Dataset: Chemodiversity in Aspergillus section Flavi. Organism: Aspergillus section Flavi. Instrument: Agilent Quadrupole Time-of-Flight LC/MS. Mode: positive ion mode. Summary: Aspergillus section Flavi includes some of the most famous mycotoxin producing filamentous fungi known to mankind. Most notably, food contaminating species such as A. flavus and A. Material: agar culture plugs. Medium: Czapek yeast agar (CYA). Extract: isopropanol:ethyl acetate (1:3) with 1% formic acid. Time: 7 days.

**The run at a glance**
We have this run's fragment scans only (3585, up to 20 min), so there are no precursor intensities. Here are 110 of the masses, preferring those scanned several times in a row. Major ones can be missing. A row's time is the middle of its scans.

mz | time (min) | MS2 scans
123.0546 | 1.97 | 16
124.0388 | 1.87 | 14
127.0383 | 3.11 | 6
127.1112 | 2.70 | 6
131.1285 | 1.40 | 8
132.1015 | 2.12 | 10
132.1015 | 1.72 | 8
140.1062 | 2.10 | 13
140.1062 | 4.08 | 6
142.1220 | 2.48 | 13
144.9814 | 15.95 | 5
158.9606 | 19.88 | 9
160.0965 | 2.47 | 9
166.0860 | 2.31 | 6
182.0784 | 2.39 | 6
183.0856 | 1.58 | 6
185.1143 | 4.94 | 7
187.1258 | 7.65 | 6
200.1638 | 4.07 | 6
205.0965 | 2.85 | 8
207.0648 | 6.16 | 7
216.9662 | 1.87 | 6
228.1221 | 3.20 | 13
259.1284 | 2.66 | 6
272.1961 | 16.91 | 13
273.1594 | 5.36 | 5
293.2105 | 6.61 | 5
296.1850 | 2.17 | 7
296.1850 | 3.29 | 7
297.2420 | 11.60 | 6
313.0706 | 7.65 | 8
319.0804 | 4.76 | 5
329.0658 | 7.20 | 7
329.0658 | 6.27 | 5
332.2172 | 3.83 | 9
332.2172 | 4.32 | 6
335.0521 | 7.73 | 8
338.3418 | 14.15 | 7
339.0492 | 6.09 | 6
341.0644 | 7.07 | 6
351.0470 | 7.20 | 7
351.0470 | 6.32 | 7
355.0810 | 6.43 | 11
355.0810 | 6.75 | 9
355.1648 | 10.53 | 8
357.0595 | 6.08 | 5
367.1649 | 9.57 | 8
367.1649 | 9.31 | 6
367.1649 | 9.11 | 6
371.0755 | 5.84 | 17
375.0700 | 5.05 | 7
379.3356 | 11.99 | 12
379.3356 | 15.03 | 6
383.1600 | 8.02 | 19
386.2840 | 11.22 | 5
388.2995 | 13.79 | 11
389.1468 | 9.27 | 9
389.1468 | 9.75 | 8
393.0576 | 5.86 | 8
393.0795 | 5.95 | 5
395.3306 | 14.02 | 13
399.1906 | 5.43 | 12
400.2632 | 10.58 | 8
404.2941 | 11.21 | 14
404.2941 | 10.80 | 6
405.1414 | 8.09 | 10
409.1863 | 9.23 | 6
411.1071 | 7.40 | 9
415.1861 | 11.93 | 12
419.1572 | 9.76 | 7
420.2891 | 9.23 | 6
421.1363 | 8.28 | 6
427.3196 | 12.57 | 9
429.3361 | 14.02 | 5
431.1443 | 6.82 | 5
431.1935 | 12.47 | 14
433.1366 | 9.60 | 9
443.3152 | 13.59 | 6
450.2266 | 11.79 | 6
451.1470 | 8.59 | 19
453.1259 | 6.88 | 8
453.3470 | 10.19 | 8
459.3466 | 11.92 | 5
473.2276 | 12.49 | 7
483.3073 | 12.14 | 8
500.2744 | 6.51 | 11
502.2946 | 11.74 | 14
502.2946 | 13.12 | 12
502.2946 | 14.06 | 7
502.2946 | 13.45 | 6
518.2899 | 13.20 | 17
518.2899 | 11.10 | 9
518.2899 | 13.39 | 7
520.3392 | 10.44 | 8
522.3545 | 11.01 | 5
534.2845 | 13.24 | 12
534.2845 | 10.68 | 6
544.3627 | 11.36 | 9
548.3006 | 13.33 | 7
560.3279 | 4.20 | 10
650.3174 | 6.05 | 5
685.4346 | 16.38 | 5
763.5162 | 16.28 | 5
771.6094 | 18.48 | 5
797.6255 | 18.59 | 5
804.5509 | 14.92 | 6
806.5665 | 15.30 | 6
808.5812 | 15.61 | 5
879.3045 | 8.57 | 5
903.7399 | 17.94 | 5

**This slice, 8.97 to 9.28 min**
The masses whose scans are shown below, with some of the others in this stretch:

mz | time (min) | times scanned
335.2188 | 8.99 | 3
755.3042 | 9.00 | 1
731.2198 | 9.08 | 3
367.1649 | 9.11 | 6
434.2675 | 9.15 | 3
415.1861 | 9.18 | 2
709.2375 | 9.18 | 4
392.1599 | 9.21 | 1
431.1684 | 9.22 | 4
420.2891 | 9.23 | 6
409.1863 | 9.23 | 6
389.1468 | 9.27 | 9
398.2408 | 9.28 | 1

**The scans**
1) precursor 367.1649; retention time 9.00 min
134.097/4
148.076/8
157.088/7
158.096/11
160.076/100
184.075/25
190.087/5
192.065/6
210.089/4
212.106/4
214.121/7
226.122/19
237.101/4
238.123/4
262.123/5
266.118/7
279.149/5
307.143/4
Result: Ion C21H23N2O4+, likely [M+H]+ of C21H22N2O4; structure open. Confidence 0.94.
Assigned peaks:
  307.143: C19H19N2O2+ loss of C2H4O2
  279.149: C18H19N2O+ loss of C3H4O3
  266.118: C17H16NO2+ loss of C4H7NO2
  262.123: C18H16NO+ loss of C3H7NO3
  238.123: C16H16NO+ loss of C5H7NO3
  237.101: C15H13N2O+ loss of C6H10O3
  226.122: C15H16NO+ loss of C6H7NO3
  214.121: C14H16NO+ loss of C7H7NO3
  212.106: C14H14NO+ loss of C7H9NO3
  210.089: C14H12NO+ loss of C7H11NO3
  192.065: C10H10NO3+ loss of C11H13NO
  190.087: C11H12NO2+ loss of C10H11NO2
  184.075: C12H10NO+ loss of C9H13NO3
  160.076: C10H10NO+
  158.096: C11H12N+
  148.076: C9H10NO+
  134.097: C9H12N+
Candidates for C21H22N2O4 [M+H]+, with the chance of each:
  Speradine a, CC(=O)C1=C(O)C2C3C4C(=O)N(C)c5cccc(c54)CC3C(C)(C)N2C1=O: 42%
  other: 58%

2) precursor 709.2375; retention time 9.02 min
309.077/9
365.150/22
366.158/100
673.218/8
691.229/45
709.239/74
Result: Mass differences fit H2O to 691.229. Tentative formulas, best first: C39H37N2O11+, score 0.52. Top candidate: [M+H]+ of C39H36N2O11. If C39H37N2O11+: assigned product ions: 691.229 C39H35N2O10+, 673.218 C39H33N2O9+. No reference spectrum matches.

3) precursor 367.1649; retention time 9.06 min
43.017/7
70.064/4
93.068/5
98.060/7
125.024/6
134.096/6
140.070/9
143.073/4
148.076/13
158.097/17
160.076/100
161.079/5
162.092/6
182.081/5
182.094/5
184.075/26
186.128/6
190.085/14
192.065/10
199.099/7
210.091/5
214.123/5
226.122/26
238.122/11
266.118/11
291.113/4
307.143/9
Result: Ion C21H23N2O4+, likely [M+H]+ of C21H22N2O4; structure open. Confidence 0.93.
Assigned peaks:
  307.143: C19H19N2O2+ loss of C2H4O2
  291.113: C18H15N2O2+ loss of C3H8O2
  266.118: C17H16NO2+ loss of C4H7NO2
  238.122: C16H16NO+ loss of C5H7NO3
  226.122: C15H16NO+ loss of C6H7NO3
  214.123: C14H16NO+ loss of C7H7NO3
  210.091: C14H12NO+ loss of C7H11NO3
  192.065: C10H10NO3+ loss of C11H13NO
  190.085: C11H12NO2+ loss of C10H11NO2
  186.128: C13H16N+ loss of C8H7NO4
  184.075: C12H10NO+ loss of C9H13NO3
  182.081: C9H12NO3+ loss of C12H11NO
  160.076: C10H10NO+
  158.097: C11H12N+
  148.076: C9H10NO+
  140.070: C7H10NO2+
  134.096: C9H12N+
  125.024: C6H5O3+
  98.060: C5H8NO+
  70.064: C4H8N+
  43.017: C2H3O+
Candidates for C21H22N2O4 [M+H]+, with the chance of each:
  Speradine a, CC(=O)C1=C(O)C2C3C4C(=O)N(C)c5cccc(c54)CC3C(C)(C)N2C1=O: 42%
  other: 58%

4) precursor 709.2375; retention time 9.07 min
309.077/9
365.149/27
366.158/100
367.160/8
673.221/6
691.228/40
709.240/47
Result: Mass differences fit H2O to 691.228. Tentative formulas, best first: C33H39F2N2O13+, score 0.79; C39H37N2O11+, score 0.19. Top candidate: [M+H]+ of C33H38F2N2O13. If C33H39F2N2O13+: peaks explained: 691.228 C33H37F2N2O12+, 673.221 C33H35F2N2O11+. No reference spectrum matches.

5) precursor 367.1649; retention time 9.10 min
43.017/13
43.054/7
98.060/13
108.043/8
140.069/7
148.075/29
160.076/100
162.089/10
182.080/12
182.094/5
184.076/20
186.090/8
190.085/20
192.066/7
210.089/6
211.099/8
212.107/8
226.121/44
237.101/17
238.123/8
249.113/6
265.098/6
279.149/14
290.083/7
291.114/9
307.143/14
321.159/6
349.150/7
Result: Ion C21H23N2O4+, likely [M+H]+ of C21H22N2O4; structure open. Confidence 0.92.
Assigned peaks:
  321.159: C20H21N2O2+ loss of CH2O2
  307.143: C19H19N2O2+ loss of C2H4O2
  291.114: C18H15N2O2+ loss of C3H8O2
  279.149: C18H19N2O+ loss of C3H4O3
  265.098: C16H13N2O2+ loss of C5H10O2
  249.113: C14H17O4+ loss of C7H6N2
  238.123: C16H16NO+ loss of C5H7NO3
  237.101: C15H13N2O+ loss of C6H10O3
  226.121: C15H16NO+ loss of C6H7NO3
  212.107: C14H14NO+ loss of C7H9NO3
  210.089: C14H12NO+ loss of C7H11NO3
  192.066: C10H10NO3+ loss of C11H13NO
  190.085: C11H12NO2+ loss of C10H11NO2
  186.090: C12H12NO+ loss of C9H11NO3
  184.076: C12H10NO+ loss of C9H13NO3
  182.080: C9H12NO3+ loss of C12H11NO
  160.076: C10H10NO+
  148.075: C9H10NO+
  140.069: C7H10NO2+
  108.043: C6H6NO+
  98.060: C5H8NO+
  43.054: C3H7+
  43.017: C2H3O+
Candidates for C21H22N2O4 [M+H]+, with the chance of each:
  Speradine a, CC(=O)C1=C(O)C2C3C4C(=O)N(C)c5cccc(c54)CC3C(C)(C)N2C1=O: 42%
  other: 58%

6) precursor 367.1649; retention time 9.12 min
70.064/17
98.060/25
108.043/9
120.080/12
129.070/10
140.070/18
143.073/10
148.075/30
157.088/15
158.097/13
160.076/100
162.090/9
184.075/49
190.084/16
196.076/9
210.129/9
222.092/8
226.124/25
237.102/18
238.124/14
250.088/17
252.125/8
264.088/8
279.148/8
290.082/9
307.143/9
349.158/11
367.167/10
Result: Fragments with one fitting formula: 129.070 C10H9+, 120.080 C8H10N+, 70.064 C4H8N+. Formula: undetermined. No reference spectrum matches.

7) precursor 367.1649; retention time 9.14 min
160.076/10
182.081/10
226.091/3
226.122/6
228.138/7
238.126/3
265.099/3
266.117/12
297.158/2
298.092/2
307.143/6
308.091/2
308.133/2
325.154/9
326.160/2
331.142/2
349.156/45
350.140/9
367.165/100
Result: Ion C21H23N2O4+, likely [M+H]+ of C21H22N2O4; structure open. Confidence 0.95. Likely class: Isoindoles and derivatives.
Assigned peaks:
  367.165: C21H23N2O4+ (precursor)
  349.156: C21H21N2O3+ loss of H2O
  331.142: C21H19N2O2+ loss of 2 H2O
  325.154: C19H21N2O3+ loss of C2H2O
  308.091: C18H14NO4+ loss of C3H9N
  307.143: C19H19N2O2+ loss of C2H4O2
  297.158: C18H21N2O2+ loss of C3H2O2
  266.117: C17H16NO2+ loss of C4H7NO2
  228.138: C15H18NO+ loss of C6H5NO3
  226.122: C15H16NO+ loss of C6H7NO3
  182.081: C9H12NO3+ loss of C12H11NO
  160.076: C10H10NO+
Candidates for C21H22N2O4 [M+H]+, with the chance of each:
  Speradine a, CC(=O)C1=C(O)C2C3C4C(=O)N(C)c5cccc(c54)CC3C(C)(C)N2C1=O: 35%
  other: 65%

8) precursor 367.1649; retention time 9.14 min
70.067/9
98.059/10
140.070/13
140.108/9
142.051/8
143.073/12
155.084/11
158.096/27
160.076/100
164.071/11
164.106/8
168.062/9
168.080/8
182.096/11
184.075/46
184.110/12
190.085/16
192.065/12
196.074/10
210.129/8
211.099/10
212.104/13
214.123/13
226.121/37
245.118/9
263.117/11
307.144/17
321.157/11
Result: Best formula C21H22N2O4 as [M+H]+; not identified further.
Assigned peaks:
  321.157: C20H21N2O2+ loss of CH2O2
  307.144: C19H19N2O2+ loss of C2H4O2
  263.117: C17H15N2O+ loss of C4H8O3
  226.121: C15H16NO+ loss of C6H7NO3
  214.123: C14H16NO+ loss of C7H7NO3
  212.104: C11H16O4+•
  196.074: C13H10NO+ loss of C8H13NO3
  192.065: C10H10NO3+ loss of C11H13NO
  190.085: C11H12NO2+ loss of C10H11NO2
  184.110: C13H14N+ loss of C8H9NO4
  184.075: C12H10NO+ loss of C9H13NO3
  182.096: C13H12N+ loss of C8H11NO4
  168.080: C12H10N+ loss of C9H13NO4
  164.106: C10H14NO+
  164.071: C9H10NO2+
  160.076: C10H10NO+
  158.096: C11H12N+
  155.084: C12H11+
  143.073: C10H9N+•
  140.070: C7H10NO2+
  98.059: C5H8NO+

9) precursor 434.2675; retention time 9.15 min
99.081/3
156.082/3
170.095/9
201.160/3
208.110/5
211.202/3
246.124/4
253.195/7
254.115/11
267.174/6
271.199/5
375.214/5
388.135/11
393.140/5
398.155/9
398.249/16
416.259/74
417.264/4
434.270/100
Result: Tentative composition C28H36NO3+. Confidence 0.77.
Assigned peaks:
  434.270: C28H36NO3+ (precursor)
  416.259: C28H34NO2+ loss of H2O
  398.249: C28H32NO+ loss of 2 H2O
  267.174: C19H23O+ loss of C9H13NO2
  254.115: C16H16NO2+ loss of C12H20O
  253.195: C19H25+ loss of C9H11NO3
  170.095: C12H12N+
Candidates, with the chance of each:
  Cytochalasin J, C=C1C(C)C2C(Cc3ccccc3)NC(=O)C23C(O)C=CC(C)(O)CC(C)CC=CC3C1O as [M+H-H2O]+: 22%
  cytochalasin o, CC1=C(C)C2C(Cc3ccccc3)NC(=O)C23C(O)C=CC(C)(O)CC(C)CC=CC3C1O as [M+H-H2O]+: 12%
  CC1=CC2C=CCC(C)CC(C)(O)C=CC(=O)C23C(=O)NC(Cc2ccccc2)C3C1C as [M+H]+: 10%
  other: 56%

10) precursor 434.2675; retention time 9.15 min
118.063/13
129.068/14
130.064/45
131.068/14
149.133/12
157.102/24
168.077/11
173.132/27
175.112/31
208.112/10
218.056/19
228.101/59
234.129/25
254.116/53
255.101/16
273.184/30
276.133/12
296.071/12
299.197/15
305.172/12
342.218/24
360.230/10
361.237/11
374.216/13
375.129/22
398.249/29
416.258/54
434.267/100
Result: Tentative composition C28H36NO3+. Confidence 0.61.
Assigned peaks:
  434.267: C28H36NO3+ (precursor)
  416.258: C28H34NO2+ loss of H2O
  398.249: C28H32NO+ loss of 2 H2O
  361.237: C25H31NO+•
  360.230: C25H30NO+ loss of C3H6O2
  342.218: C22H30O3+•
  273.184: C18H25O2+ loss of C10H11NO
  255.101: C16H15O3+ loss of C12H21N
  254.116: C16H16NO2+ loss of C12H20O
  228.101: C14H14NO2+
  208.112: C15H14N+
  175.112: C12H15O+
  173.132: C13H17+
  168.077: C9H12O3+•
  157.102: C12H13+
  149.133: C11H17+
  130.064: C9H8N+

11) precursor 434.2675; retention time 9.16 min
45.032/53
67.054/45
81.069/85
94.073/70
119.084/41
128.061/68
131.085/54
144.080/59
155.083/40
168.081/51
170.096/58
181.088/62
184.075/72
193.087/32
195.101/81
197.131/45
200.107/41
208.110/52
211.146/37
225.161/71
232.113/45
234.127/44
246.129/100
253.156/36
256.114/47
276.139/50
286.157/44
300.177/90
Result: Fragments with one fitting formula: 170.096 C12H12N+, 144.080 C10H10N+, 131.085 C10H11+, 81.069 C6H9+, 67.054 C5H7+. Formula: undetermined. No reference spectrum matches.

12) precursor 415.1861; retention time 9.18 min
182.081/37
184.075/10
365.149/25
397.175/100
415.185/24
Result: Ion C22H27N2O6+, likely [M+H]+ of C22H26N2O6; structure open. Confidence 0.97.
Assigned peaks:
  415.185: C22H27N2O6+ (precursor)
  397.175: C22H25N2O5+ loss of H2O
  365.149: C21H21N2O4+
  184.075: C12H10NO+
  182.081: C9H12NO3+

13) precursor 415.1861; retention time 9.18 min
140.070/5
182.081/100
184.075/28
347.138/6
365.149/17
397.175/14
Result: Ion C22H27N2O6+, likely [M+H]+ of C22H26N2O6; structure open. Confidence 0.97.
Assigned peaks:
  397.175: C22H25N2O5+ loss of H2O
  365.149: C21H21N2O4+
  347.138: C21H19N2O3+
  184.075: C12H10NO+
  182.081: C9H12NO3+
  140.070: C7H10NO2+

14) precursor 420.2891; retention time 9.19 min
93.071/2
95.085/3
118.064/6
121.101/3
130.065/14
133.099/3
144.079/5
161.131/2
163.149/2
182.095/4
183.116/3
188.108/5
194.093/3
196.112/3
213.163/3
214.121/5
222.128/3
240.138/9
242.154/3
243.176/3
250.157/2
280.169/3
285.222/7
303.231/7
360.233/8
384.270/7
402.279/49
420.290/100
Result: The ion is C28H38NO2+. Confidence 0.99.
Assigned peaks:
  420.290: C28H38NO2+ (precursor)
  402.279: C28H36NO+ loss of H2O
  384.270: C28H34N+ loss of 2 H2O
  360.233: C25H30NO+ loss of C3H8O
  303.231: C20H31O2+ loss of C8H7N
  285.222: C20H29O+ loss of C8H9NO
  280.169: C19H22NO+ loss of C9H16O
  250.157: C18H20N+ loss of C10H18O2
  242.154: C16H20NO+ loss of C12H18O
  240.138: C16H18NO+ loss of C12H20O
  222.128: C16H16N+ loss of C12H22O2
  214.121: C14H16NO+
  213.163: C16H21+
  196.112: C14H14N+
  188.108: C12H14NO+
  183.116: C14H15+
  182.095: C13H12N+
  161.131: C12H17+
  144.079: C10H10N+
  130.065: C9H8N+
  121.101: C9H13+
  118.064: C8H8N+
  95.085: C7H11+
  93.071: C7H9+

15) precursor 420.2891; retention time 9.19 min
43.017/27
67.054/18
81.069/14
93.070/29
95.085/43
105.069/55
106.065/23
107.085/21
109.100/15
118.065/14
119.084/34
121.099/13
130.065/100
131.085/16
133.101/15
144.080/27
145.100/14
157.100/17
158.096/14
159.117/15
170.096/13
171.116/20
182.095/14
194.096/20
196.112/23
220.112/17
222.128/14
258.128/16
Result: Ion C28H38NO2+, likely [M+H]+ of C28H37NO2; structure open. Confidence 0.79.
Assigned peaks:
  222.128: C16H16N+ loss of C12H22O2
  220.112: C16H14N+
  196.112: C14H14N+
  194.096: C14H12N+
  182.095: C13H12N+
  171.116: C13H15+
  170.096: C12H12N+
  159.117: C12H15+
  158.096: C11H12N+
  157.100: C12H13+
  145.100: C11H13+
  144.080: C10H10N+
  133.101: C10H13+
  131.085: C10H11+
  130.065: C9H8N+
  119.084: C9H11+
  118.065: C8H8N+
  109.100: C8H13+
  107.085: C8H11+
  106.065: C7H8N+
  105.069: C8H9+
  95.085: C7H11+
  93.070: C7H9+
  81.069: C6H9+
  67.054: C5H7+
  43.017: C2H3O+

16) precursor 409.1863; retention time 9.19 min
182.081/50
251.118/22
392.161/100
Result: Tentative composition C22H25N4O4+. Confidence 0.66.
Assigned peaks:
  392.161: C22H22N3O4+ loss of NH3
  251.118: C16H15N2O+ loss of C6H10N2O3
  182.081: C9H12NO3+

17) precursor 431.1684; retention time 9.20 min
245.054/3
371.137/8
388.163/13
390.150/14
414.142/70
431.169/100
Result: Mass differences fit NH3 to 414.142, HNCO to 388.163. Tentative formulas, best first: C24H23N4O4+, score 0.36; C22H25F2N4OS+, score 0.17. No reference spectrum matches.

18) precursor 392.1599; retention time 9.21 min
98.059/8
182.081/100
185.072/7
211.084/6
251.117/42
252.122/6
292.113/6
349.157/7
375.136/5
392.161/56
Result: Tentative composition C22H22N3O4+. Confidence 0.50.
Assigned peaks:
  392.161: C22H22N3O4+ (precursor)
  251.117: C16H15N2O+ loss of C6H7NO3
  182.081: C9H12NO3+
  98.059: C5H8NO+

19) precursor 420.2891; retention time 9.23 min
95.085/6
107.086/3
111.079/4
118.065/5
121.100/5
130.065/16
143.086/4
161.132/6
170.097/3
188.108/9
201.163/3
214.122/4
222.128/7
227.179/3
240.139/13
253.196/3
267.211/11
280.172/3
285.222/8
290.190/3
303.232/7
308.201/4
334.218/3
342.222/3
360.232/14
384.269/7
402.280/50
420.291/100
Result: The ion is C28H38NO2+. Confidence 0.99.
Assigned peaks:
  420.291: C28H38NO2+ (precursor)
  402.280: C28H36NO+ loss of H2O
  384.269: C28H34N+ loss of 2 H2O
  360.232: C25H30NO+ loss of C3H8O
  342.222: C25H28N+
  334.218: C23H28NO+ loss of C5H10O
  308.201: C21H26NO+ loss of C7H12O
  303.232: C20H31O2+ loss of C8H7N
  290.190: C21H24N+ loss of C7H14O2
  285.222: C20H29O+ loss of C8H9NO
  267.211: C20H27+ loss of C8H11NO2
  253.196: C19H25+ loss of C9H13NO2
  240.139: C16H18NO+ loss of C12H20O
  227.179: C17H23+ loss of C11H15NO2
  222.128: C16H16N+ loss of C12H22O2
  214.122: C14H16NO+
  201.163: C15H21+
  170.097: C12H12N+
  161.132: C12H17+
  143.086: C11H11+
  130.065: C9H8N+
  121.100: C9H13+
  118.065: C8H8N+
  111.079: C7H11O+
  107.086: C8H11+
  95.085: C7H11+

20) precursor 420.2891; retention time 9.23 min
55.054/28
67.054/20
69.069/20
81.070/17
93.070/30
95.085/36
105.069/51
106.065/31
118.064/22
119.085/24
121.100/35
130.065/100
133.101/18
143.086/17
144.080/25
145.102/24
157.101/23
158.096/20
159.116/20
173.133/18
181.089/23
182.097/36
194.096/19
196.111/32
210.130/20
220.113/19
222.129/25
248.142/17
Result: Ion C28H38NO2+, likely [M+H]+ of C28H37NO2; structure open. Confidence 0.78.
Assigned peaks:
  248.142: C18H18N+ loss of C10H20O2
  222.129: C16H16N+ loss of C12H22O2
  220.113: C16H14N+
  196.111: C14H14N+
  194.096: C14H12N+
  182.097: C13H12N+
  181.089: C13H11N+•
  159.116: C12H15+
  158.096: C11H12N+
  157.101: C12H13+
  145.102: C11H13+
  144.080: C10H10N+
  143.086: C11H11+
  133.101: C10H13+
  130.065: C9H8N+
  121.100: C9H13+
  119.085: C9H11+
  118.064: C8H8N+
  106.065: C7H8N+
  105.069: C8H9+
  95.085: C7H11+
  93.070: C7H9+
  81.070: C6H9+
  69.069: C5H9+
  67.054: C5H7+
  55.054: C4H7+

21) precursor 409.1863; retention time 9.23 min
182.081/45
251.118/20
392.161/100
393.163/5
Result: Tentative composition C22H25N4O4+. Confidence 0.66.
Assigned peaks:
  392.161: C22H22N3O4+ loss of NH3
  251.118: C16H15N2O+ loss of C6H10N2O3
  182.081: C9H12NO3+

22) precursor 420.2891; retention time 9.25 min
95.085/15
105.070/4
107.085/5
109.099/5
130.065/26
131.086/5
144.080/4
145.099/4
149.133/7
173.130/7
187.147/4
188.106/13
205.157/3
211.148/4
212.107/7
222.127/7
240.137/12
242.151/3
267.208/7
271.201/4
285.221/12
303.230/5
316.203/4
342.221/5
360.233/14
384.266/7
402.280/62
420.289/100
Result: The ion is C28H38NO2+. Confidence 0.99.
Assigned peaks:
  420.289: C28H38NO2+ (precursor)
  402.280: C28H36NO+ loss of H2O
  384.266: C28H34N+ loss of 2 H2O
  360.233: C25H30NO+ loss of C3H8O
  342.221: C25H28N+
  316.203: C23H26N+ loss of C5H12O2
  303.230: C20H31O2+ loss of C8H7N
  285.221: C20H29O+ loss of C8H9NO
  240.137: C16H18NO+ loss of C12H20O
  222.127: C16H16N+ loss of C12H22O2
  212.107: C14H14NO+
  211.148: C16H19+
  205.157: C14H21O+
  188.106: C12H14NO+
  187.147: C14H19+
  149.133: C11H17+
  144.080: C10H10N+
  131.086: C10H11+
  130.065: C9H8N+
  107.085: C8H11+
  105.070: C8H9+
  95.085: C7H11+

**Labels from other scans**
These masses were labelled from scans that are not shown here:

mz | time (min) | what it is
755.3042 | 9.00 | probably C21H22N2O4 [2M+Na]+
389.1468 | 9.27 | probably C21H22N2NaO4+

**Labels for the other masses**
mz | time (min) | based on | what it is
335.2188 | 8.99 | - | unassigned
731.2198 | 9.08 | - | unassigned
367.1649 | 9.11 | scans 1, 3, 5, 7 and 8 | probably C21H22N2O4 [M+H]+
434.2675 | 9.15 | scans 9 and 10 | tentatively C28H36NO3+
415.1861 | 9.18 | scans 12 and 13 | probably C22H26N2O6 [M+H]+
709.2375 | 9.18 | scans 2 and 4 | unassigned
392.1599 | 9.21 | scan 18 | tentatively C22H22N3O4+
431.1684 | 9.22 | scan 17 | unassigned
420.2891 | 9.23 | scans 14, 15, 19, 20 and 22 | probably C28H37NO2 [M+H]+
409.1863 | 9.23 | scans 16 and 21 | tentatively C22H25N4O4+
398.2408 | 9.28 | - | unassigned